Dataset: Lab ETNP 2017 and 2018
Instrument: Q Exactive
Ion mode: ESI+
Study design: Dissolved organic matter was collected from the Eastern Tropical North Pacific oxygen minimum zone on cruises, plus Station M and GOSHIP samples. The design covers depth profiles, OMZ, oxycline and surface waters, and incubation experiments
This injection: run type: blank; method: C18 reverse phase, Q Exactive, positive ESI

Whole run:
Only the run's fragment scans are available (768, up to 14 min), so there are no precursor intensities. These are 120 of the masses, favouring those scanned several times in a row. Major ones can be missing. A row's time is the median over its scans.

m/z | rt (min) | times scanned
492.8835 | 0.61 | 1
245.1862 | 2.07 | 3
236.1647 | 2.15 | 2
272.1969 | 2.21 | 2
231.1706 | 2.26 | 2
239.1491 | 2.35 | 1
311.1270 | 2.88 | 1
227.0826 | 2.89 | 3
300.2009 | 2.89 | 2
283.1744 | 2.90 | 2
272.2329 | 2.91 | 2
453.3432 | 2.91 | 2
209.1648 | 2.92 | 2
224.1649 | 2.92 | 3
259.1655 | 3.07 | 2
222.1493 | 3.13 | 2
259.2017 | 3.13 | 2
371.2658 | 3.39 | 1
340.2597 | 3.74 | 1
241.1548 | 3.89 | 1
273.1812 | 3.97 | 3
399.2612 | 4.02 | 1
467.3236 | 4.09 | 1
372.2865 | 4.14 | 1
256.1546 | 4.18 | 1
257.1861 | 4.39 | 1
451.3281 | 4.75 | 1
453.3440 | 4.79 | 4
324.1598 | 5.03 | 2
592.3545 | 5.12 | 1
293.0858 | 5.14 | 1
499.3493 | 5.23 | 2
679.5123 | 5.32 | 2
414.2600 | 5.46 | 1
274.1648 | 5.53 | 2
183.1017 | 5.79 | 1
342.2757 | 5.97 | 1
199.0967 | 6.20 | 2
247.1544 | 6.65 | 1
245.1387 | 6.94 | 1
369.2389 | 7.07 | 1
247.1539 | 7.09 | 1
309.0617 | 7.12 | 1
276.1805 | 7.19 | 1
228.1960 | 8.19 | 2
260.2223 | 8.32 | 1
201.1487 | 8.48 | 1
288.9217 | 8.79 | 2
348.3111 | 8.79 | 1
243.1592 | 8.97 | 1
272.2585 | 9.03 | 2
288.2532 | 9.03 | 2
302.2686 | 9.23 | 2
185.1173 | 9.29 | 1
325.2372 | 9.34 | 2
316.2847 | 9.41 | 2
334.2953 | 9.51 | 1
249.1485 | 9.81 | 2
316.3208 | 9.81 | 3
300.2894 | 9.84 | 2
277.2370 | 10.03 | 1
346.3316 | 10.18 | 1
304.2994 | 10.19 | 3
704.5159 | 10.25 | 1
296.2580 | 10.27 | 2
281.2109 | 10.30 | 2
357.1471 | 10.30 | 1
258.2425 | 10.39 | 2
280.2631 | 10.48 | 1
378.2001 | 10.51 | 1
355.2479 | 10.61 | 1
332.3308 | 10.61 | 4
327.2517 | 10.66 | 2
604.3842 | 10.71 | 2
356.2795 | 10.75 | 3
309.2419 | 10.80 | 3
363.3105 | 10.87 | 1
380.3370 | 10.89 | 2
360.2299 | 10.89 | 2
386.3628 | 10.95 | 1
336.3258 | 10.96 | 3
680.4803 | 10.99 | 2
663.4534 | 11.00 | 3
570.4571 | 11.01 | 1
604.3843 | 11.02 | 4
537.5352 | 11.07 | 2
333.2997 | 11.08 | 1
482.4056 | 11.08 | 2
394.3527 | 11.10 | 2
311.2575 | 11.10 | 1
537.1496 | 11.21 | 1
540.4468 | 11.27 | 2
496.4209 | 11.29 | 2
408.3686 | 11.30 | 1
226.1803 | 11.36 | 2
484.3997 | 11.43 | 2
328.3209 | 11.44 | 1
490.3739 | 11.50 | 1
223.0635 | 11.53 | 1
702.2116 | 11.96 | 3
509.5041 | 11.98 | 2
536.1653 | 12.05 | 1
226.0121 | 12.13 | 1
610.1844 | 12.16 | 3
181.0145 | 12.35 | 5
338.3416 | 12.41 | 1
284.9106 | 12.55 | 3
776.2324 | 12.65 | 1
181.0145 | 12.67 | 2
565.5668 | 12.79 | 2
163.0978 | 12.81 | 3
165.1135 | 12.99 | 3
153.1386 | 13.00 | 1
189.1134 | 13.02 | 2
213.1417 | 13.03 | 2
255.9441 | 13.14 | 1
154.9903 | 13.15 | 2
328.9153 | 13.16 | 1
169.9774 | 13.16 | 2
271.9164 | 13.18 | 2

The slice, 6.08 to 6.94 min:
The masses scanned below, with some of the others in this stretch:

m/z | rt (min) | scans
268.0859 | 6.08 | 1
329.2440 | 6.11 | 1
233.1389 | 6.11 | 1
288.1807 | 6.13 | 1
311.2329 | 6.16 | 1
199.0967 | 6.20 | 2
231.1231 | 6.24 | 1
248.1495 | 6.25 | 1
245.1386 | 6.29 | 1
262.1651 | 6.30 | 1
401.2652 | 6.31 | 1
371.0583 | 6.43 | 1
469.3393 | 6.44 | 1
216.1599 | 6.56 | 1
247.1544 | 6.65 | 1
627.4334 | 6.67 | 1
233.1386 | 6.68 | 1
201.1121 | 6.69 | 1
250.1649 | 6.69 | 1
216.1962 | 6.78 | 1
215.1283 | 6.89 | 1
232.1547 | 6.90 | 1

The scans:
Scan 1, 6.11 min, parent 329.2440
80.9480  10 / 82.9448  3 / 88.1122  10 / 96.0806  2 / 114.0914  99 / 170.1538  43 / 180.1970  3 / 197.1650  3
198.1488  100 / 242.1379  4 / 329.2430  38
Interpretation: Likely formula C17H32N2O4 ([M+H]+, ion C17H33N2O4+).
Chance of each structure for C17H32N2O4 [M+H]+:
- CCCCCNC(=O)CCCCC(=O)NCCCCCC(=O)O (in silico): 0.21
- not listed: 0.79
Peak assignments:
- 88.1122: C5H14N+
- 114.0914: C6H12NO+
- 170.1538: C10H20NO+
- 198.1488: C11H20NO2+
- 329.2430: C17H33N2O4+ precursor

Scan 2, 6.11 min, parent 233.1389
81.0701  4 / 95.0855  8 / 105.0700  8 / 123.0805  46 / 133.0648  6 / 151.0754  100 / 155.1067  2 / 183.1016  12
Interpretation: Likely formula C11H20O5 ([M+H]+, ion C11H21O5+).
Peak assignments:
- 95.0855: C7H11+
- 105.0700: C8H9+
- 123.0805: C8H11O+
- 133.0648: C9H9O+
- 151.0754: C9H11O2+
- 183.1016: C10H15O3+

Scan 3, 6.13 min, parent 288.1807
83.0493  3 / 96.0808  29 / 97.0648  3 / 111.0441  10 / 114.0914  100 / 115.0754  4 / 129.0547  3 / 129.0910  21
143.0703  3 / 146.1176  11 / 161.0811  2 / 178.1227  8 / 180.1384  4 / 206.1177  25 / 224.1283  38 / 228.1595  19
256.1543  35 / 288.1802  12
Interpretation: Likely formula C14H25NO5 ([M+H]+, ion C14H26NO5+).
Chance of each structure for C14H25NO5 [M+H]+:
- COC(=O)CCCCCNC(=O)CCCCCC(=O)O (in silico): 0.10
- COC(=O)CCCCCNC(=O)CCCCC(=O)OC (in silico): 0.05
- not listed: 0.85
Peak assignments:
- 96.0808: C6H10N+
- 111.0441: C6H7O2+
- 114.0914: C6H12NO+
- 115.0754: C6H11O2+
- 129.0910: C7H13O2+
- 146.1176: C7H16NO2+
- 178.1227: C11H16NO+
- 180.1384: C11H18NO+
- 206.1177: C12H16NO2+
- 224.1283: C12H18NO3+
- 228.1595: C12H22NO3+
- 256.1543: C13H22NO4+
- 288.1802: C14H26NO5+ precursor

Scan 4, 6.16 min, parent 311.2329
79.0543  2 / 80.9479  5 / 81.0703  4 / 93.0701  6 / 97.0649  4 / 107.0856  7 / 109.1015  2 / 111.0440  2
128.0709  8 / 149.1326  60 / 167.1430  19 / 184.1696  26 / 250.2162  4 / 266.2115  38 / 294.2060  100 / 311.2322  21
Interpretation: Tentative composition C17H31N2O3+.
Peak assignments:
- 93.0701: C7H9+
- 97.0649: C6H9O+
- 107.0856: C8H11+
- 128.0709: C6H10NO2+
- 149.1326: C11H17+
- 167.1430: C11H19O+
- 184.1696: C11H22NO+
- 266.2115: C16H28NO2+
- 294.2060: C17H28NO3+
- 311.2322: C17H31N2O3+ precursor

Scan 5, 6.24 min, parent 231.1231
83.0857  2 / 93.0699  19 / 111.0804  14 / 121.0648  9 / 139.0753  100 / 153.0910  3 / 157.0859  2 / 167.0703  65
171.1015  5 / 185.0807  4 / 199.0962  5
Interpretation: Likely formula C11H18O5 ([M+H]+, ion C11H19O5+).
Chance of each structure for C11H18O5 [M+H]+:
- dimethyl 4-oxononanedioate, COC(=O)CCCCC(=O)CCC(=O)OC: 0.18
- not listed: 0.82
Peak assignments:
- 93.0699: C7H9+
- 111.0804: C7H11O+
- 121.0648: C8H9O+
- 139.0753: C8H11O2+
- 167.0703: C9H11O3+
- 171.1015: C9H15O3+
- 199.0962: C10H15O4+

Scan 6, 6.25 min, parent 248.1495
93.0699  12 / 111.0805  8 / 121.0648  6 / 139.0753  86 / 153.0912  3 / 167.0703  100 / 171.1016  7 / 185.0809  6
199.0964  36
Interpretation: Comes out with scan 5, and together they fit one molecule, C11H18O5, as [M+H]+ there and [M+NH4]+ here. So this ion is probably C11H22NO5+.
Peak assignments:
- 93.0699: C7H9+
- 111.0805: C7H11O+
- 121.0648: C8H9O+
- 139.0753: C8H11O2+
- 167.0703: C9H11O3+
- 171.1016: C9H15O3+
- 185.0809: C9H13O4+
- 199.0964: C10H15O4+

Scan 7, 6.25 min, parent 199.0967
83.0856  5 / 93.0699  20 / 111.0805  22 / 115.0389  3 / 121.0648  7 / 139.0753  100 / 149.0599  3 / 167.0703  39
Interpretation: The ion is C10H15O4+.
Peak assignments:
- 83.0856: C6H11+
- 93.0699: C7H9+
- 111.0805: C7H11O+
- 121.0648: C8H9O+
- 139.0753: C8H11O2+
- 167.0703: C9H11O3+

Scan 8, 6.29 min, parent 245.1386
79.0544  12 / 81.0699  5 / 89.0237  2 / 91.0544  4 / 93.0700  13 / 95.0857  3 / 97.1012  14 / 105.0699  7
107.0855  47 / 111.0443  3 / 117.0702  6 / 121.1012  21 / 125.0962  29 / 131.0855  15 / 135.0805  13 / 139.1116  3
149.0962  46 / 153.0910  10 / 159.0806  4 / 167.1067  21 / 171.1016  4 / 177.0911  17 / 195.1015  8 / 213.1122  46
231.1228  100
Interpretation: Likely formula C12H20O5 ([M+H]+, ion C12H21O5+).
Chance of each structure for C12H20O5 [M+H]+:
- COC(=O)CCCCCCC1OC(=O)CC1O (in silico): 0.08
- 11-methoxy-4,11-dioxoundecanoic acid, COC(=O)CCCCCCC(=O)CCC(=O)O: 0.05
- COC(=O)CCCCCCCC(=O)CC(=O)O (in silico): 0.04
- not listed: 0.83
Peak assignments:
- 79.0544: C6H7+
- 81.0699: C6H9+
- 91.0544: C7H7+
- 93.0700: C7H9+
- 97.1012: C7H13+
- 105.0699: C8H9+
- 107.0855: C8H11+
- 117.0702: C9H9+
- 121.1012: C9H13+
- 125.0962: C8H13O+
- 131.0855: C10H11+
- 135.0805: C9H11O+
- 149.0962: C10H13O+
- 153.0910: C9H13O2+
- 167.1067: C10H15O2+
- 171.1016: C9H15O3+
- 177.0911: C11H13O2+
- 195.1015: C11H15O3+
- 213.1122: C11H17O4+
- 231.1228: C11H19O5+

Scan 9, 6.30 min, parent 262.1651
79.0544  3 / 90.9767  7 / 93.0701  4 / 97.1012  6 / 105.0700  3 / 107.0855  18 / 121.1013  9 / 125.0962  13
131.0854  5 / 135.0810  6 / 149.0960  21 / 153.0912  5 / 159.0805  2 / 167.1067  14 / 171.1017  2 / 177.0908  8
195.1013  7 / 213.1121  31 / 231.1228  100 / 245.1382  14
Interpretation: Appears at about the same time as scan 8, and the two masses fit one molecule, C12H20O5, as [M+H]+ there and [M+NH4]+ here. So this ion is probably C12H24NO5+.
Chance of each structure for C12H20O5 [M+NH4]+:
- COC(=O)CCCCCCCC(=O)C(=O)OC (in silico): 0.10
- not listed: 0.90
Peak assignments:
- 97.1012: C7H13+
- 107.0855: C8H11+
- 121.1013: C9H13+
- 125.0962: C8H13O+
- 131.0854: C10H11+
- 135.0810: C9H11O+
- 149.0960: C10H13O+
- 153.0912: C9H13O2+
- 167.1067: C10H15O2+
- 177.0908: C11H13O2+
- 195.1013: C11H15O3+
- 213.1121: C11H17O4+
- 231.1228: C11H19O5+
- 245.1382: C12H21O5+

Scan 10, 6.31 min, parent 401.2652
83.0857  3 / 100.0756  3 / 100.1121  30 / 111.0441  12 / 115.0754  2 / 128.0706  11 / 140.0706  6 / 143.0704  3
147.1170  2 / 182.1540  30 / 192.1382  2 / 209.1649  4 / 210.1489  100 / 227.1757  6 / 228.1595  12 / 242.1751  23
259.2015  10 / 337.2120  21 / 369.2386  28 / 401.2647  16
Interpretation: Likely formula C20H36N2O6 ([M+H]+, ion C20H37N2O6+).
Chance of each structure for C20H36N2O6 [M+H]+:
- COC(=O)CCCCC(=O)NCCCCCCNC(=O)CCCCC(=O)OC: 0.24
- O=C(O)CCCCCC(=O)NCCCCCCNC(=O)CCCCCC(=O)O: 0.03
- not listed: 0.73
Peak assignments:
- 100.1121: C6H14N+
- 111.0441: C6H7O2+
- 128.0706: C6H10NO2+
- 140.0706: C7H10NO2+
- 182.1540: C11H20NO+
- 209.1649: C12H21N2O+
- 210.1489: C12H20NO2+
- 227.1757: C12H23N2O2+
- 228.1595: C12H22NO3+
- 242.1751: C13H24NO3+
- 259.2015: C13H27N2O3+
- 337.2120: C18H29N2O4+
- 369.2386: C19H33N2O5+
- 401.2647: C20H37N2O6+ precursor

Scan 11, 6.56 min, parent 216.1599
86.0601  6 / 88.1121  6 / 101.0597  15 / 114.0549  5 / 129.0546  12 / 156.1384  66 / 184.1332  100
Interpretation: Likely formula C11H21NO3 ([M+H]+, ion C11H22NO3+).
Peak assignments:
- 86.0601: C4H8NO+
- 88.1121: C5H14N+
- 101.0597: C5H9O2+
- 114.0549: C5H8NO2+
- 129.0546: C6H9O3+
- 156.1384: C9H18NO+
- 184.1332: C10H18NO2+

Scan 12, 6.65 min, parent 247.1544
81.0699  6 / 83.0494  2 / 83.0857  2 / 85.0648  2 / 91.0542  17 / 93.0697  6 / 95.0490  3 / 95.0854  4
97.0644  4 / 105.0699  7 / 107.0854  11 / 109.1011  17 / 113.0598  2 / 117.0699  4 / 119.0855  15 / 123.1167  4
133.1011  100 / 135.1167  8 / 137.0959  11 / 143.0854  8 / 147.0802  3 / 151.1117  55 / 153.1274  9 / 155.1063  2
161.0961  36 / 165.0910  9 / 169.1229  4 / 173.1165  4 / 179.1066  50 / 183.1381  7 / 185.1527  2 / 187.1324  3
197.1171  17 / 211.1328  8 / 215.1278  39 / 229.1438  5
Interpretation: Likely formula C12H22O5 ([M+H]+, ion C12H23O5+).
Chance of each structure for C12H22O5 [M+H]+:
- COC(=O)CC(O)CCCCCCCC(=O)O (in silico): 0.06
- 3-hydroxydodecanedioic acid, O=C(O)CCCCCCCCC(O)CC(=O)O: 0.05
- not listed: 0.89
Peak assignments:
- 81.0699: C6H9+
- 91.0542: C7H7+
- 93.0697: C7H9+
- 105.0699: C8H9+
- 107.0854: C8H11+
- 109.1011: C8H13+
- 119.0855: C9H11+
- 133.1011: C10H13+
- 135.1167: C10H15+
- 137.0959: C9H13O+
- 143.0854: C11H11+
- 151.1117: C10H15O+
- 153.1274: C10H17O+
- 161.0961: C11H13O+
- 165.0910: C10H13O2+
- 169.1229: C10H17O2+
- 179.1066: C11H15O2+
- 183.1381: C11H19O2+
- 197.1171: C11H17O3+
- 211.1328: C12H19O3+
- 215.1278: C11H19O4+
- 229.1438: C12H21O4+

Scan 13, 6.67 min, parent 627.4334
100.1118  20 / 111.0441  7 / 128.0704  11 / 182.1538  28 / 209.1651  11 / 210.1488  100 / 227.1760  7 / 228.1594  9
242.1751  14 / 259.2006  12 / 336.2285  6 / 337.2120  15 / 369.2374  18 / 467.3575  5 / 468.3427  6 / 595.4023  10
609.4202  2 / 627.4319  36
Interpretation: Likely formula C32H58N4O8 ([M+H]+, ion C32H59N4O8+). Class: Fatty Acyls.
Peak assignments:
- 100.1118: C6H14N+
- 111.0441: C6H7O2+
- 128.0704: C6H10NO2+
- 182.1538: C11H20NO+
- 209.1651: C12H21N2O+
- 210.1488: C12H20NO2+
- 227.1760: C12H23N2O2+
- 228.1594: C12H22NO3+
- 242.1751: C13H24NO3+
- 259.2006: C13H27N2O3+
- 336.2285: C18H30N3O3+
- 337.2120: C18H29N2O4+
- 369.2374: C19H33N2O5+
- 468.3427: C25H46N3O5+
- 627.4319: C32H59N4O8+ precursor

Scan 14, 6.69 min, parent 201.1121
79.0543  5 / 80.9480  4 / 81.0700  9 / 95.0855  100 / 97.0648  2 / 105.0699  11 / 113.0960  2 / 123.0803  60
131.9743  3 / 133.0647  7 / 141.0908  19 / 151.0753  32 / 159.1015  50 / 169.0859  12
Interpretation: Tentative composition C10H17O4+. Possibly formed in the source.
Peak assignments:
- 79.0543: C6H7+
- 81.0700: C6H9+
- 95.0855: C7H11+
- 105.0699: C8H9+
- 123.0803: C8H11O+
- 133.0647: C9H9O+
- 141.0908: C8H13O2+
- 151.0753: C9H11O2+
- 159.1015: C8H15O3+
- 169.0859: C9H13O3+

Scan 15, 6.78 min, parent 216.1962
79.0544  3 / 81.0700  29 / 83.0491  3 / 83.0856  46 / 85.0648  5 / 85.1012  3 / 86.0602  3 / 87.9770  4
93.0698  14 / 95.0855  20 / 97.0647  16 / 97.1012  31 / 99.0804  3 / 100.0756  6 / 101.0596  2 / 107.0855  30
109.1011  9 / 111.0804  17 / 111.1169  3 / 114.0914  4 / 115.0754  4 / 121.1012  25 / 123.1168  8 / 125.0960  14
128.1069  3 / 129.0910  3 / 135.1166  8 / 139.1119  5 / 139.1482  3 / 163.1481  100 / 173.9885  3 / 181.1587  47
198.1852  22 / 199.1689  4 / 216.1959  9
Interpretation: The ion is C12H26NO2+.
Peak assignments:
- 81.0700: C6H9+
- 83.0856: C6H11+
- 85.0648: C5H9O+
- 93.0698: C7H9+
- 95.0855: C7H11+
- 97.0647: C6H9O+
- 97.1012: C7H13+
- 100.0756: C5H10NO+
- 107.0855: C8H11+
- 109.1011: C8H13+
- 111.0804: C7H11O+
- 114.0914: C6H12NO+
- 121.1012: C9H13+
- 123.1168: C9H15+
- 135.1166: C10H15+
- 139.1119: C9H15O+
- 163.1481: C12H19+
- 181.1587: C12H21O+
- 198.1852: C12H24NO+
- 216.1959: C12H26NO2+ precursor

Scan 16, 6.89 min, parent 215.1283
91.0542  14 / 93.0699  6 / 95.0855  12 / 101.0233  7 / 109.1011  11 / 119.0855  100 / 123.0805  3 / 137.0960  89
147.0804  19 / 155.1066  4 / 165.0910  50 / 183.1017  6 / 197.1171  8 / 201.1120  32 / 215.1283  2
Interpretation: The ion is C11H19O4+.
Peak assignments:
- 91.0542: C7H7+
- 93.0699: C7H9+
- 95.0855: C7H11+
- 101.0233: C4H5O3+
- 109.1011: C8H13+
- 119.0855: C9H11+
- 137.0960: C9H13O+
- 147.0804: C10H11O+
- 155.1066: C9H15O2+
- 165.0910: C10H13O2+
- 183.1017: C10H15O3+
- 197.1171: C11H17O3+
- 201.1120: C10H17O4+
- 215.1283: C11H19O4+ precursor

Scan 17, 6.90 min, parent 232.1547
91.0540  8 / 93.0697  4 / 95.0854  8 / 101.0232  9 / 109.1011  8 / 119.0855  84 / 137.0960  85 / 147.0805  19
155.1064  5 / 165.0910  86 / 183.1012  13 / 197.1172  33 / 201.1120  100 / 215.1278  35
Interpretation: The ion is C11H22NO4+.
Peak assignments:
- 91.0540: C7H7+
- 93.0697: C7H9+
- 95.0854: C7H11+
- 101.0232: C4H5O3+
- 109.1011: C8H13+
- 119.0855: C9H11+
- 137.0960: C9H13O+
- 147.0805: C10H11O+
- 155.1064: C9H15O2+
- 165.0910: C10H13O2+
- 183.1012: C10H15O3+
- 197.1172: C11H17O3+
- 201.1120: C10H17O4+
- 215.1278: C11H19O4+

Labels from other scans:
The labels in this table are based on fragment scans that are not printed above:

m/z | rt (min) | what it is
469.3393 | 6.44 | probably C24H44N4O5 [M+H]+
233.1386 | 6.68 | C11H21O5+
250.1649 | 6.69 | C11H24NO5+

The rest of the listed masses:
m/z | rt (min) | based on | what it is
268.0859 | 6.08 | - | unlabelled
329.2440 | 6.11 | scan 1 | probably C17H32N2O4 [M+H]+
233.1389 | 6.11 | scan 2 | probably C11H20O5 [M+H]+
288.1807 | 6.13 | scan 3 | probably C14H25NO5 [M+H]+
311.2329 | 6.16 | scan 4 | tentatively C17H31N2O3+
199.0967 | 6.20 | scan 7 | C10H15O4+
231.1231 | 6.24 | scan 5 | probably C11H18O5 [M+H]+
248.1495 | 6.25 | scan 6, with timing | probably [M+NH4]+ of the molecule that gives 231.1231 (C11H18O5)
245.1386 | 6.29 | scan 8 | probably C12H20O5 [M+H]+
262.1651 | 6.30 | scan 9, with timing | probably [M+NH4]+ of the molecule that gives 245.1386 (C12H20O5)
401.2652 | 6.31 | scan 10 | probably C20H36N2O6 [M+H]+
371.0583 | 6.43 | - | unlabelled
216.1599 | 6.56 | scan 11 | probably C11H21NO3 [M+H]+
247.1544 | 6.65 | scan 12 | probably C12H22O5 [M+H]+
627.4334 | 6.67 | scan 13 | probably C32H58N4O8 [M+H]+
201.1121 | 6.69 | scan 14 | tentatively C10H17O4+
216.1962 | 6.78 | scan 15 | C12H26NO2+
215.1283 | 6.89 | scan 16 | C11H19O4+
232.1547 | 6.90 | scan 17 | C11H22NO4+

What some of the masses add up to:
- At 6.24 min, 2 masses probably come from one molecule, C11H18O5: 231.1231 [M+H]+ and 248.1495 [M+NH4]+.
- At 6.29 min, 2 masses probably come from one molecule, C12H20O5: 245.1386 [M+H]+ and 262.1651 [M+NH4]+.